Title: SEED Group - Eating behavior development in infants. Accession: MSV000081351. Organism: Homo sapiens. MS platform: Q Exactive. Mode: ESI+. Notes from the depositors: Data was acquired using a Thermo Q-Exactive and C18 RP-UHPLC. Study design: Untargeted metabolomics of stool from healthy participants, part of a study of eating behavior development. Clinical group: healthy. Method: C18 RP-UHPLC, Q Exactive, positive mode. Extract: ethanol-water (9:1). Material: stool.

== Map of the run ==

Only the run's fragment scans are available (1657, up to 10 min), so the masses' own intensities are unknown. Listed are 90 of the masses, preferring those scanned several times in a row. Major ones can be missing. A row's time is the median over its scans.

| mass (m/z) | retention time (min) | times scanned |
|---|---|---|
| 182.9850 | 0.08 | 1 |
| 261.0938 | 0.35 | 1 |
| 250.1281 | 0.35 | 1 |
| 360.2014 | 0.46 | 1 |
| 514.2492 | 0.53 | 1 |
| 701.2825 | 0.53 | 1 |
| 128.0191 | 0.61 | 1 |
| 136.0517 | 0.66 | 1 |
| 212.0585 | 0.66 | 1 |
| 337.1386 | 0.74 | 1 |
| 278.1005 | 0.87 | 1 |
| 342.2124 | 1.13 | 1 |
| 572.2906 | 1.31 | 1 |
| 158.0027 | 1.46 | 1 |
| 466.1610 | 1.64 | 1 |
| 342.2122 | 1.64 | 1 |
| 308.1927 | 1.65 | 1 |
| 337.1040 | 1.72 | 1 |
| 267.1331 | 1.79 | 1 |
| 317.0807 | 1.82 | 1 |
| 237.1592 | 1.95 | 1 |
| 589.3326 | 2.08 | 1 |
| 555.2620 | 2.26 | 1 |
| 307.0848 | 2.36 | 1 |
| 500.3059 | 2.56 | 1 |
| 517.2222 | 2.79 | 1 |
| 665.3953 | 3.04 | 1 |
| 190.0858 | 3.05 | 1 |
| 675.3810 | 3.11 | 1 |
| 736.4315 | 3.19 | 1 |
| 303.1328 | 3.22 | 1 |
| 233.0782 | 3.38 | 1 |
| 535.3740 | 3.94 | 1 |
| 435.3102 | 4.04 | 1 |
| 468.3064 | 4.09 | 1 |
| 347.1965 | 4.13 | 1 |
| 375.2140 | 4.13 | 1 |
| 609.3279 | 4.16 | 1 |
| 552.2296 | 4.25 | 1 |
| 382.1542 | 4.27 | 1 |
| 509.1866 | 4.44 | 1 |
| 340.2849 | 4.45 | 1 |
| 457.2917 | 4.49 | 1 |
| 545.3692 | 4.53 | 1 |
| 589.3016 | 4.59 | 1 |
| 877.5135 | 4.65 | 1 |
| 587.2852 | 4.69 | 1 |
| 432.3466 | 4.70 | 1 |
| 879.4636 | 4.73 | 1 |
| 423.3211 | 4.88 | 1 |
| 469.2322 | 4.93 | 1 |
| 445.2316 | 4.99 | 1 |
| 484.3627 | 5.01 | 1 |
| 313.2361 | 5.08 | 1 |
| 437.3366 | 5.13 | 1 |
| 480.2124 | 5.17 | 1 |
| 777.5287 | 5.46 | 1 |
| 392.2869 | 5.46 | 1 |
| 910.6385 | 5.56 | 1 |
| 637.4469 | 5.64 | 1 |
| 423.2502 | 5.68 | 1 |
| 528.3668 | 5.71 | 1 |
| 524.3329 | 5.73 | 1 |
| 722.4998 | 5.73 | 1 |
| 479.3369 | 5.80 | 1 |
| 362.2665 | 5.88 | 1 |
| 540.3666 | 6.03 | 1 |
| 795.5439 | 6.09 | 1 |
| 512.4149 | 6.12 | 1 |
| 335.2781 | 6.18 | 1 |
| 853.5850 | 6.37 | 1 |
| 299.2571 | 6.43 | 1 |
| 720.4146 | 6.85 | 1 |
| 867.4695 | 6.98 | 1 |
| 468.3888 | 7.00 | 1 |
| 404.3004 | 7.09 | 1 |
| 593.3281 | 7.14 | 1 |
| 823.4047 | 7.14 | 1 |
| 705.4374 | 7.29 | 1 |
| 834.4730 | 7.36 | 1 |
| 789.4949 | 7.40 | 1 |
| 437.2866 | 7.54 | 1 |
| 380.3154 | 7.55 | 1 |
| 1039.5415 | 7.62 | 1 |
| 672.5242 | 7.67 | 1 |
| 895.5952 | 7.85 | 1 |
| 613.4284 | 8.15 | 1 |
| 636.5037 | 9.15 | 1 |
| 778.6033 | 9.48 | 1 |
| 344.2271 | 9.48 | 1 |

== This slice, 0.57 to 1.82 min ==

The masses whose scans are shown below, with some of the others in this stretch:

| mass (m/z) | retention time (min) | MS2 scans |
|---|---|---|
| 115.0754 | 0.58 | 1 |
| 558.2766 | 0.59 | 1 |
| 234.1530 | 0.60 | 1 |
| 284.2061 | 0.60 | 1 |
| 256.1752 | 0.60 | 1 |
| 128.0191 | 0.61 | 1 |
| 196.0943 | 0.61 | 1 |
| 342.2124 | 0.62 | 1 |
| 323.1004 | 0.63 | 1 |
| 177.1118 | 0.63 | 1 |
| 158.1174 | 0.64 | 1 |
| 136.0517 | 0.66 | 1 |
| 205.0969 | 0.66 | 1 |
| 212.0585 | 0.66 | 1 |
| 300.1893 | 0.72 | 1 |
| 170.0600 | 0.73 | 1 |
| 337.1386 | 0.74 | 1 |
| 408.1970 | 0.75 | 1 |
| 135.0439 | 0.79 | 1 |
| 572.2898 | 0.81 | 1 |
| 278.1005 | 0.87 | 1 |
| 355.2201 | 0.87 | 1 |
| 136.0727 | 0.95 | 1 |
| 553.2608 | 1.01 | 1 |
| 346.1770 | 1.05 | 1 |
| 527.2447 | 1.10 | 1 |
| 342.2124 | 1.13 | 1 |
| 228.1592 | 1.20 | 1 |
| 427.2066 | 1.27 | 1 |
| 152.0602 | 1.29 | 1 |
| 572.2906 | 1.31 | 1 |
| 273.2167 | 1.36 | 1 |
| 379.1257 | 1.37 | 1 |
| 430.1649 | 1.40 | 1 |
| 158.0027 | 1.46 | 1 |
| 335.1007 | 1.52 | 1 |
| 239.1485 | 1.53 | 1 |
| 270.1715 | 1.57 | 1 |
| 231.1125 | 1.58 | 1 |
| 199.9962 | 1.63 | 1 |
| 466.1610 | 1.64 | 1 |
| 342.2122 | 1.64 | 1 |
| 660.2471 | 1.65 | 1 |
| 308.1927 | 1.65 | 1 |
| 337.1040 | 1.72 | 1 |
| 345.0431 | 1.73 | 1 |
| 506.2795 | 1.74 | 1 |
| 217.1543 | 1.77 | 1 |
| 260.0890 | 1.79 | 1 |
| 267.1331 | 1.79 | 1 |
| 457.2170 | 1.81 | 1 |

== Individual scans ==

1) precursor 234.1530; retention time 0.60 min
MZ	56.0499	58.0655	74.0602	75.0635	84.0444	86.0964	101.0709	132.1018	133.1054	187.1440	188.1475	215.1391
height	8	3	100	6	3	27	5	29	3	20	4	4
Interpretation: Tentatively Ile-Thr, CCC(C)C(N)C(=O)NC(C(=O)O)C(C)O or a related isomer (C10H20N2O4, [M+H]+). Likely class: Carboxylic acids and derivatives. The selected precursor is its M+1 isotope peak.

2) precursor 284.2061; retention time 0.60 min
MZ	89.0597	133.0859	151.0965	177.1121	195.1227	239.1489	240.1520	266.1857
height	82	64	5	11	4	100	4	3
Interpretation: [M+NH4]+ of C12H26O6; best candidate, uncertain: 3,6,9,12,15-Pentaoxaheptadecan-1-ol, CCOCCOCCOCCOCCOCCO. Likely class: Organooxygen compounds.
Peaks:
- 89.0597 C4H9O2+
- 133.0859 C6H13O3+
- 151.0965 C6H15O4+
- 195.1227 C8H19O5+ (loss of C4H11NO)
- 239.1489 C10H23O6+ (loss of C2H7N)
Possible structures for C12H26O6 [M+NH4]+ (probability):
- 3,6,9,12,15-Pentaoxaheptadecan-1-ol, CCOCCOCCOCCOCCOCCO 55%
- other 45%

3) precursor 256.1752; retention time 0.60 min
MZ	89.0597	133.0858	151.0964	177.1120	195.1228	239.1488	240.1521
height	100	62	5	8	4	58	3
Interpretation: [M+NH4]+ of C10H22O6; probably pentaethylene glycol, OCCOCCOCCOCCOCCO or a near isomer. Likely class: Organooxygen compounds.
Peaks:
- 89.0597 C4H9O2+
- 133.0858 C6H13O3+
- 151.0964 C6H15O4+
- 177.1120 C8H17O4+
- 239.1488 C10H23O6+ (loss of NH3)
Possible structures for C10H22O6 [M+NH4]+ (probability):
- pentaethylene glycol, OCCOCCOCCOCCOCCO 46%
- other 54%

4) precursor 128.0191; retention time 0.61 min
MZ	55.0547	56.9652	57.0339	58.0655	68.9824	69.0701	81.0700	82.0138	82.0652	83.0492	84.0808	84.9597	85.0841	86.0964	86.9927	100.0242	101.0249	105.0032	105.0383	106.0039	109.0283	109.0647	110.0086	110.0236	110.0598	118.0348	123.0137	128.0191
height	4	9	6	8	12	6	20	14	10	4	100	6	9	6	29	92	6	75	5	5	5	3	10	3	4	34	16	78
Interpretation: Likely magnesium adduct ion: MgC3H6NO3+.

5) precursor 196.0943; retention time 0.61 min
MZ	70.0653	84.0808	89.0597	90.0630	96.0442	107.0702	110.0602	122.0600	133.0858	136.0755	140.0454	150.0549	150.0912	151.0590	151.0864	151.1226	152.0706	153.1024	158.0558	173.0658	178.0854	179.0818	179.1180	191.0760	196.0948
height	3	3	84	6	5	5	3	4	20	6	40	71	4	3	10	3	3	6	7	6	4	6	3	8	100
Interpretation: Composition C8H15NNaO3+; not identified further. This ion alone may not settle the call.

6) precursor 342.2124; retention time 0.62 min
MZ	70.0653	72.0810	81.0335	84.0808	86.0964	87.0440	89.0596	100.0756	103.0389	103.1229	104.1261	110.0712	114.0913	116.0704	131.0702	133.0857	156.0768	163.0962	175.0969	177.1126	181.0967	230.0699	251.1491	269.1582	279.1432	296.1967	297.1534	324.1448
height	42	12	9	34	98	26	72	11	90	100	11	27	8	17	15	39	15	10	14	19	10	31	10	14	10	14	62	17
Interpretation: Low-mass fragments fit 131.0702 C6H11O3+, 116.0704 C5H10NO2+, 114.0913 C6H12NO+, 110.0712 C5H8N3+, 103.1229 C5H15N2+, 103.0389 C4H7O3+, 89.0596 C4H9O2+, 87.0440 C4H7O2+, 86.0964 C5H12N+, 84.0808 C5H10N+, 81.0335 C5H5O+, 72.0810 C4H10N+, 70.0653 C4H8N+. Possible markers: 110.0712 (histidine immonium), 89.0596 (polyethylene glycol unit), 86.0964 (leucine or isoleucine immonium). Ranked ion formulas (unconfirmed): C15H28N5O4+ 0.12.

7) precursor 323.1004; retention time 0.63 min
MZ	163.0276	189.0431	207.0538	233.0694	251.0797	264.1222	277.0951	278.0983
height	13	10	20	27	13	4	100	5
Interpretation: Reads as metal adduct ion.

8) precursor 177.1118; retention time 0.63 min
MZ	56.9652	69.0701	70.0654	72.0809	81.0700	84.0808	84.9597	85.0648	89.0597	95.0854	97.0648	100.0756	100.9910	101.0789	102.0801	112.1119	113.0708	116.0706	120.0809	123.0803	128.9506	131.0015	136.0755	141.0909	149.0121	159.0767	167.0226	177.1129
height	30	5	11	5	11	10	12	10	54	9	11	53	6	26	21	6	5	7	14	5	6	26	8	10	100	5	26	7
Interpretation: Possibly a dimer of the ion at 89.0597. Precursor loses C2H5NO2 to 102.0801. Low-mass fragments fit 120.0809 C8H10N+, 116.0706 C5H10NO2+, 112.1119 C7H14N+, 100.0756 C5H10NO+, 89.0597 C4H9O2+, 85.0648 C5H9O+, 84.0808 C5H10N+, 72.0809 C4H10N+, 70.0654 C4H8N+, 69.0701 C5H9+. Possible markers: 89.0597 (polyethylene glycol unit).

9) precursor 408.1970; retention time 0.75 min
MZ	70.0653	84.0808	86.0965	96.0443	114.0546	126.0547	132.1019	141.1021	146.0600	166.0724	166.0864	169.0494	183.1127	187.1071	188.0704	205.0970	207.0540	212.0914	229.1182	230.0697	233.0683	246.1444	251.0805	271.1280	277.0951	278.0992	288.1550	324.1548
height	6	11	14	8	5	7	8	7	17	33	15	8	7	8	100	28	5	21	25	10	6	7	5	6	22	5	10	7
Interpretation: Likely formula C16H29N3O9 ([M+H]+, ion C16H30N3O9+). A better scan would help confirm this.
Peaks:
- 70.0653 C4H8N+
- 84.0808 C5H10N+
- 86.0965 C5H12N+
- 96.0443 C5H6NO+
- 114.0546 C5H8NO2+
- 126.0547 C6H8NO2+
- 132.1019 C6H14NO2+
- 141.1021 C7H13N2O+
- 146.0600 C9H8NO+
- 166.0864 C9H12NO2+
- 169.0494 C8H9O4+
- 183.1127 C9H15N2O2+
- 187.1071 C8H15N2O3+
- 188.0704 C11H10NO2+
- 205.0970 C11H13N2O2+
- 212.0914 C10H14NO4+
- 229.1182 C10H17N2O4+
- 246.1444 C10H20N3O4+
- 271.1280 C12H19N2O5+
- 277.0951 C14H15NO5+•
- 288.1550 C12H22N3O5+
- 324.1548 C15H22N3O5+
Possible structures for C16H29N3O9 [M+H]+ (probability):
- CC(C)CC(NC(=O)C(N)CC(=O)NC1OC(CO)C(O)C(O)C1O)C(=O)O (in silico) 10%
- CCC(C)C(NC(=O)C(N)CC(=O)NC1OC(CO)C(O)C(O)C1O)C(=O)O (in silico) 3%
- other 87%

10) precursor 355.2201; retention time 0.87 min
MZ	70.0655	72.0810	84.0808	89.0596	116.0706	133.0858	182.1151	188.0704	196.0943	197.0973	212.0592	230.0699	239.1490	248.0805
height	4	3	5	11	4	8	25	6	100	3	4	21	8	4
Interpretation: Low-mass fragments fit 133.0858 C6H13O3+, 89.0596 C4H9O2+, 84.0808 C5H10N+.

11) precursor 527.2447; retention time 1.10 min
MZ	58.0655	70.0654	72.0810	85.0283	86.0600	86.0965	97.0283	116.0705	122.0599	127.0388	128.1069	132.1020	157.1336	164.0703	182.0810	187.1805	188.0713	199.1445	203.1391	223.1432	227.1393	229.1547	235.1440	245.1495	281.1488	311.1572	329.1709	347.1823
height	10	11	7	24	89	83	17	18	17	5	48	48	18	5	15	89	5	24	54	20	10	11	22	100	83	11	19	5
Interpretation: Precursor loses C12H20O10 to 203.1391. Low-mass fragments fit 157.1336 C8H17N2O+, 132.1020 C6H14NO2+, 128.1069 C7H14NO+, 116.0705 C5H10NO2+, 86.0965 C5H12N+, 86.0600 C4H8NO+, 85.0283 C4H5O2+, 72.0810 C4H10N+, 70.0654 C4H8N+, 58.0655 C3H8N+. Possible markers: 86.0965 (leucine or isoleucine immonium). Ranked ion formulas (unconfirmed): C21H39N2O13+ 0.22.

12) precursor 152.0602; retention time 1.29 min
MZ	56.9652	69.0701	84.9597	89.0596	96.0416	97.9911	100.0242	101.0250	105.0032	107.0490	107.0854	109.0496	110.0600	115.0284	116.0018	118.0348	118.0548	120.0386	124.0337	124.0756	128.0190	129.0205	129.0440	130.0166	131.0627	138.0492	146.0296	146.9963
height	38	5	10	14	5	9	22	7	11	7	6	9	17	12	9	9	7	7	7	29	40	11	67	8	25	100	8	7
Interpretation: Low-mass fragments fit 89.0596 C4H9O2+.

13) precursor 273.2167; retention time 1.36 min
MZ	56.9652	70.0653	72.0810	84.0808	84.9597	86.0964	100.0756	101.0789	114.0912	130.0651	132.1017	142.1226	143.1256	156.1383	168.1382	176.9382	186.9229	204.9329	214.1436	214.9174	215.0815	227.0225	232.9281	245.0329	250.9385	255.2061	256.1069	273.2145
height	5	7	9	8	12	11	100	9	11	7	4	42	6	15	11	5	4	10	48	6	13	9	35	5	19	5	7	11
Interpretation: Likely formula C14H28N2O3 ([M+H]+, ion C14H29N2O3+).
Peaks:
- 70.0653 C4H8N+
- 72.0810 C4H10N+
- 84.0808 C5H10N+
- 86.0964 C5H12N+
- 100.0756 C5H10NO+
- 114.0912 C6H12NO+
- 130.0651 C9H8N+
- 142.1226 C8H16NO+
- 156.1383 C9H18NO+
- 168.1382 C10H18NO+
- 214.1436 C11H20NO3+ (loss of C3H9N)
- 255.2061 C14H27N2O2+ (loss of H2O)
- 273.2145 C14H29N2O3+ (precursor)

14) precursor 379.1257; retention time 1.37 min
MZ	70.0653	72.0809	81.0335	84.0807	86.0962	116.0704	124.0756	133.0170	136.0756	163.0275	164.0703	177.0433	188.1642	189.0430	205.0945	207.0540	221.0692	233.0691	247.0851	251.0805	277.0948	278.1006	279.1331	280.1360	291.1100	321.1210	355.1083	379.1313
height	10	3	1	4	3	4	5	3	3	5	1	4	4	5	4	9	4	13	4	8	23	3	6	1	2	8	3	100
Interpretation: Reads as metal adduct ion.

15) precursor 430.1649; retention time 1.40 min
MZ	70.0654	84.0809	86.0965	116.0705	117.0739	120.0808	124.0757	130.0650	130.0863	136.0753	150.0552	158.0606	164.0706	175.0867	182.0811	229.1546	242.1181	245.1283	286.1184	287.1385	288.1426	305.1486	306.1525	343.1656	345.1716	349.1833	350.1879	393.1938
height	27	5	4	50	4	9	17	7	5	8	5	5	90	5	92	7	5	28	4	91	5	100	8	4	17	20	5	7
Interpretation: Low-mass fragments fit 130.0863 C6H12NO2+, 130.0650 C9H8N+, 124.0757 C7H10NO+, 120.0808 C8H10N+, 116.0705 C5H10NO2+, 70.0654 C4H8N+. Possible markers: 70.0654 (proline immonium). Ranked ion formulas (unconfirmed): C18H28N3O7S+ 0.11.

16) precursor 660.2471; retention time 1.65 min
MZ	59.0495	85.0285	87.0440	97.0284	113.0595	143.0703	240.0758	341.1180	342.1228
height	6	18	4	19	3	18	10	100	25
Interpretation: Low-mass fragments fit 143.0703 C7H11O3+, 97.0284 C5H5O2+, 85.0285 C4H5O2+, 59.0495 C3H7O+.

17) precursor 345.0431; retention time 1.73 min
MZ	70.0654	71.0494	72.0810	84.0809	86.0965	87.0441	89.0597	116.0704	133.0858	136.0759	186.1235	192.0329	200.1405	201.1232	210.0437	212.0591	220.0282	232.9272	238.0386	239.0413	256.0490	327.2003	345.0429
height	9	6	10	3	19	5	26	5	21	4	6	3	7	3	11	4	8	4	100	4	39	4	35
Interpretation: Low-mass fragments fit 133.0858 C6H13O3+, 89.0597 C4H9O2+, 87.0441 C4H7O2+, 86.0965 C5H12N+, 72.0810 C4H10N+, 71.0494 C4H7O+, 70.0654 C4H8N+. Possible markers: 133.0858 (polyethylene glycol unit), 89.0597 (polyethylene glycol unit), 86.0965 (leucine or isoleucine immonium).

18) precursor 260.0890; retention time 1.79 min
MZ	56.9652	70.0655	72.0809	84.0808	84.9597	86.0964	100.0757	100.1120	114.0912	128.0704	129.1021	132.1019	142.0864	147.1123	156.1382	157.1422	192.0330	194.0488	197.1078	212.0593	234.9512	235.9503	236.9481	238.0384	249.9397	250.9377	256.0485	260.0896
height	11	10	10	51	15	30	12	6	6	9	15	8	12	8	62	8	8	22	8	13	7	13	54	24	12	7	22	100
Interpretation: Low-mass fragments fit 142.0864 C7H12NO2+, 132.1019 C6H14NO2+, 100.1120 C6H14N+, 100.0757 C5H10NO+, 86.0964 C5H12N+, 84.0808 C5H10N+, 72.0809 C4H10N+, 70.0655 C4H8N+. Possible markers: 86.0964 (leucine or isoleucine immonium), 84.0808 (lysine or pipecolate immonium), 70.0655 (proline immonium).

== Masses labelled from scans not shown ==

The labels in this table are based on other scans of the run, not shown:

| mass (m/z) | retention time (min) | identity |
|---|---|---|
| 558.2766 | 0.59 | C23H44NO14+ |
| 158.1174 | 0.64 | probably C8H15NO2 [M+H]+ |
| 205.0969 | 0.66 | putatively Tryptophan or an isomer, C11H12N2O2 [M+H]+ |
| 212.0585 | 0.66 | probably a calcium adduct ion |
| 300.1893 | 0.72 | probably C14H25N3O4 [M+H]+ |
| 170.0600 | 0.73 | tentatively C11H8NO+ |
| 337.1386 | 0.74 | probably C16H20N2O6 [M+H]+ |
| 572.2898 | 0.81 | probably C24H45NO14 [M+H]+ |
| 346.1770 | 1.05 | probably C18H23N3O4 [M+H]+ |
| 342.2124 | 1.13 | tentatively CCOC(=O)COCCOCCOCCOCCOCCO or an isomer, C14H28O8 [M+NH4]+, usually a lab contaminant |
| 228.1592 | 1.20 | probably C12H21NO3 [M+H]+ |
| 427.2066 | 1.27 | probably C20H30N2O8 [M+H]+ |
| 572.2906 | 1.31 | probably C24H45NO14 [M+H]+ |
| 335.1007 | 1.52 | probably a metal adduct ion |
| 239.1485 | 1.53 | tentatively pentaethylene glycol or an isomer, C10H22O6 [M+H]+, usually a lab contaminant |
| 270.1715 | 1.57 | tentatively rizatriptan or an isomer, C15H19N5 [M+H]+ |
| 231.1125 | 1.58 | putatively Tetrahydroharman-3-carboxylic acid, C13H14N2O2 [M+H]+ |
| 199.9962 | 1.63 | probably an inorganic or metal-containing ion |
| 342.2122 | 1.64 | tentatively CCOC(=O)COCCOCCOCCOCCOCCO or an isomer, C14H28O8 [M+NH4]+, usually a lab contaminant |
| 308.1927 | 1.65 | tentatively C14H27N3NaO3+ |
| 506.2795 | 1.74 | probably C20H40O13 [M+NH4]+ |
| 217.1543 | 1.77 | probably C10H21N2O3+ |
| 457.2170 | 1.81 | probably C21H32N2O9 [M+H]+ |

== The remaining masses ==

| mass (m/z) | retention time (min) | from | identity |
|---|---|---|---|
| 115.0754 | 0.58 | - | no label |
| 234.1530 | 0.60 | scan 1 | perhaps an isotope peak of C10H21N2O4+ |
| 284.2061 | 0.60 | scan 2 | tentatively 3,6,9,12,15-Pentaoxaheptadecan-1-ol, C12H26O6 [M+NH4]+, usually a lab contaminant |
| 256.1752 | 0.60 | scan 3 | likely pentaethylene glycol or an isomer, C10H22O6 [M+NH4]+, usually a lab contaminant |
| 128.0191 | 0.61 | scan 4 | probably a magnesium adduct ion |
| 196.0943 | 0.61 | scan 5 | probably C8H15NNaO3+ |
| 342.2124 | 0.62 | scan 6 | no label |
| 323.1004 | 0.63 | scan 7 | probably a metal adduct ion |
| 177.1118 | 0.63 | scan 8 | no label |
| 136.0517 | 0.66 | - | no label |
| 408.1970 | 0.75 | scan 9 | probably C16H29N3O9 [M+H]+ |
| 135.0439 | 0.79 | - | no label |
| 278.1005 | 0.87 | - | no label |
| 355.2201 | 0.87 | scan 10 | no label |
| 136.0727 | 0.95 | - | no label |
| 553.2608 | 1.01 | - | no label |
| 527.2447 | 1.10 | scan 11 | no label |
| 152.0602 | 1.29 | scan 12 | no label |
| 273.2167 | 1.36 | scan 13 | probably C14H28N2O3 [M+H]+ |
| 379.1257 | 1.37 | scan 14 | probably a metal adduct ion |
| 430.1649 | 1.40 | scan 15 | no label |
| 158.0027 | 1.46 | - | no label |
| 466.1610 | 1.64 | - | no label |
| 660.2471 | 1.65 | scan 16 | no label |
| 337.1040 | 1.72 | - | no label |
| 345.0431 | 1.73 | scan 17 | no label |
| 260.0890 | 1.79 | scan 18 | no label |
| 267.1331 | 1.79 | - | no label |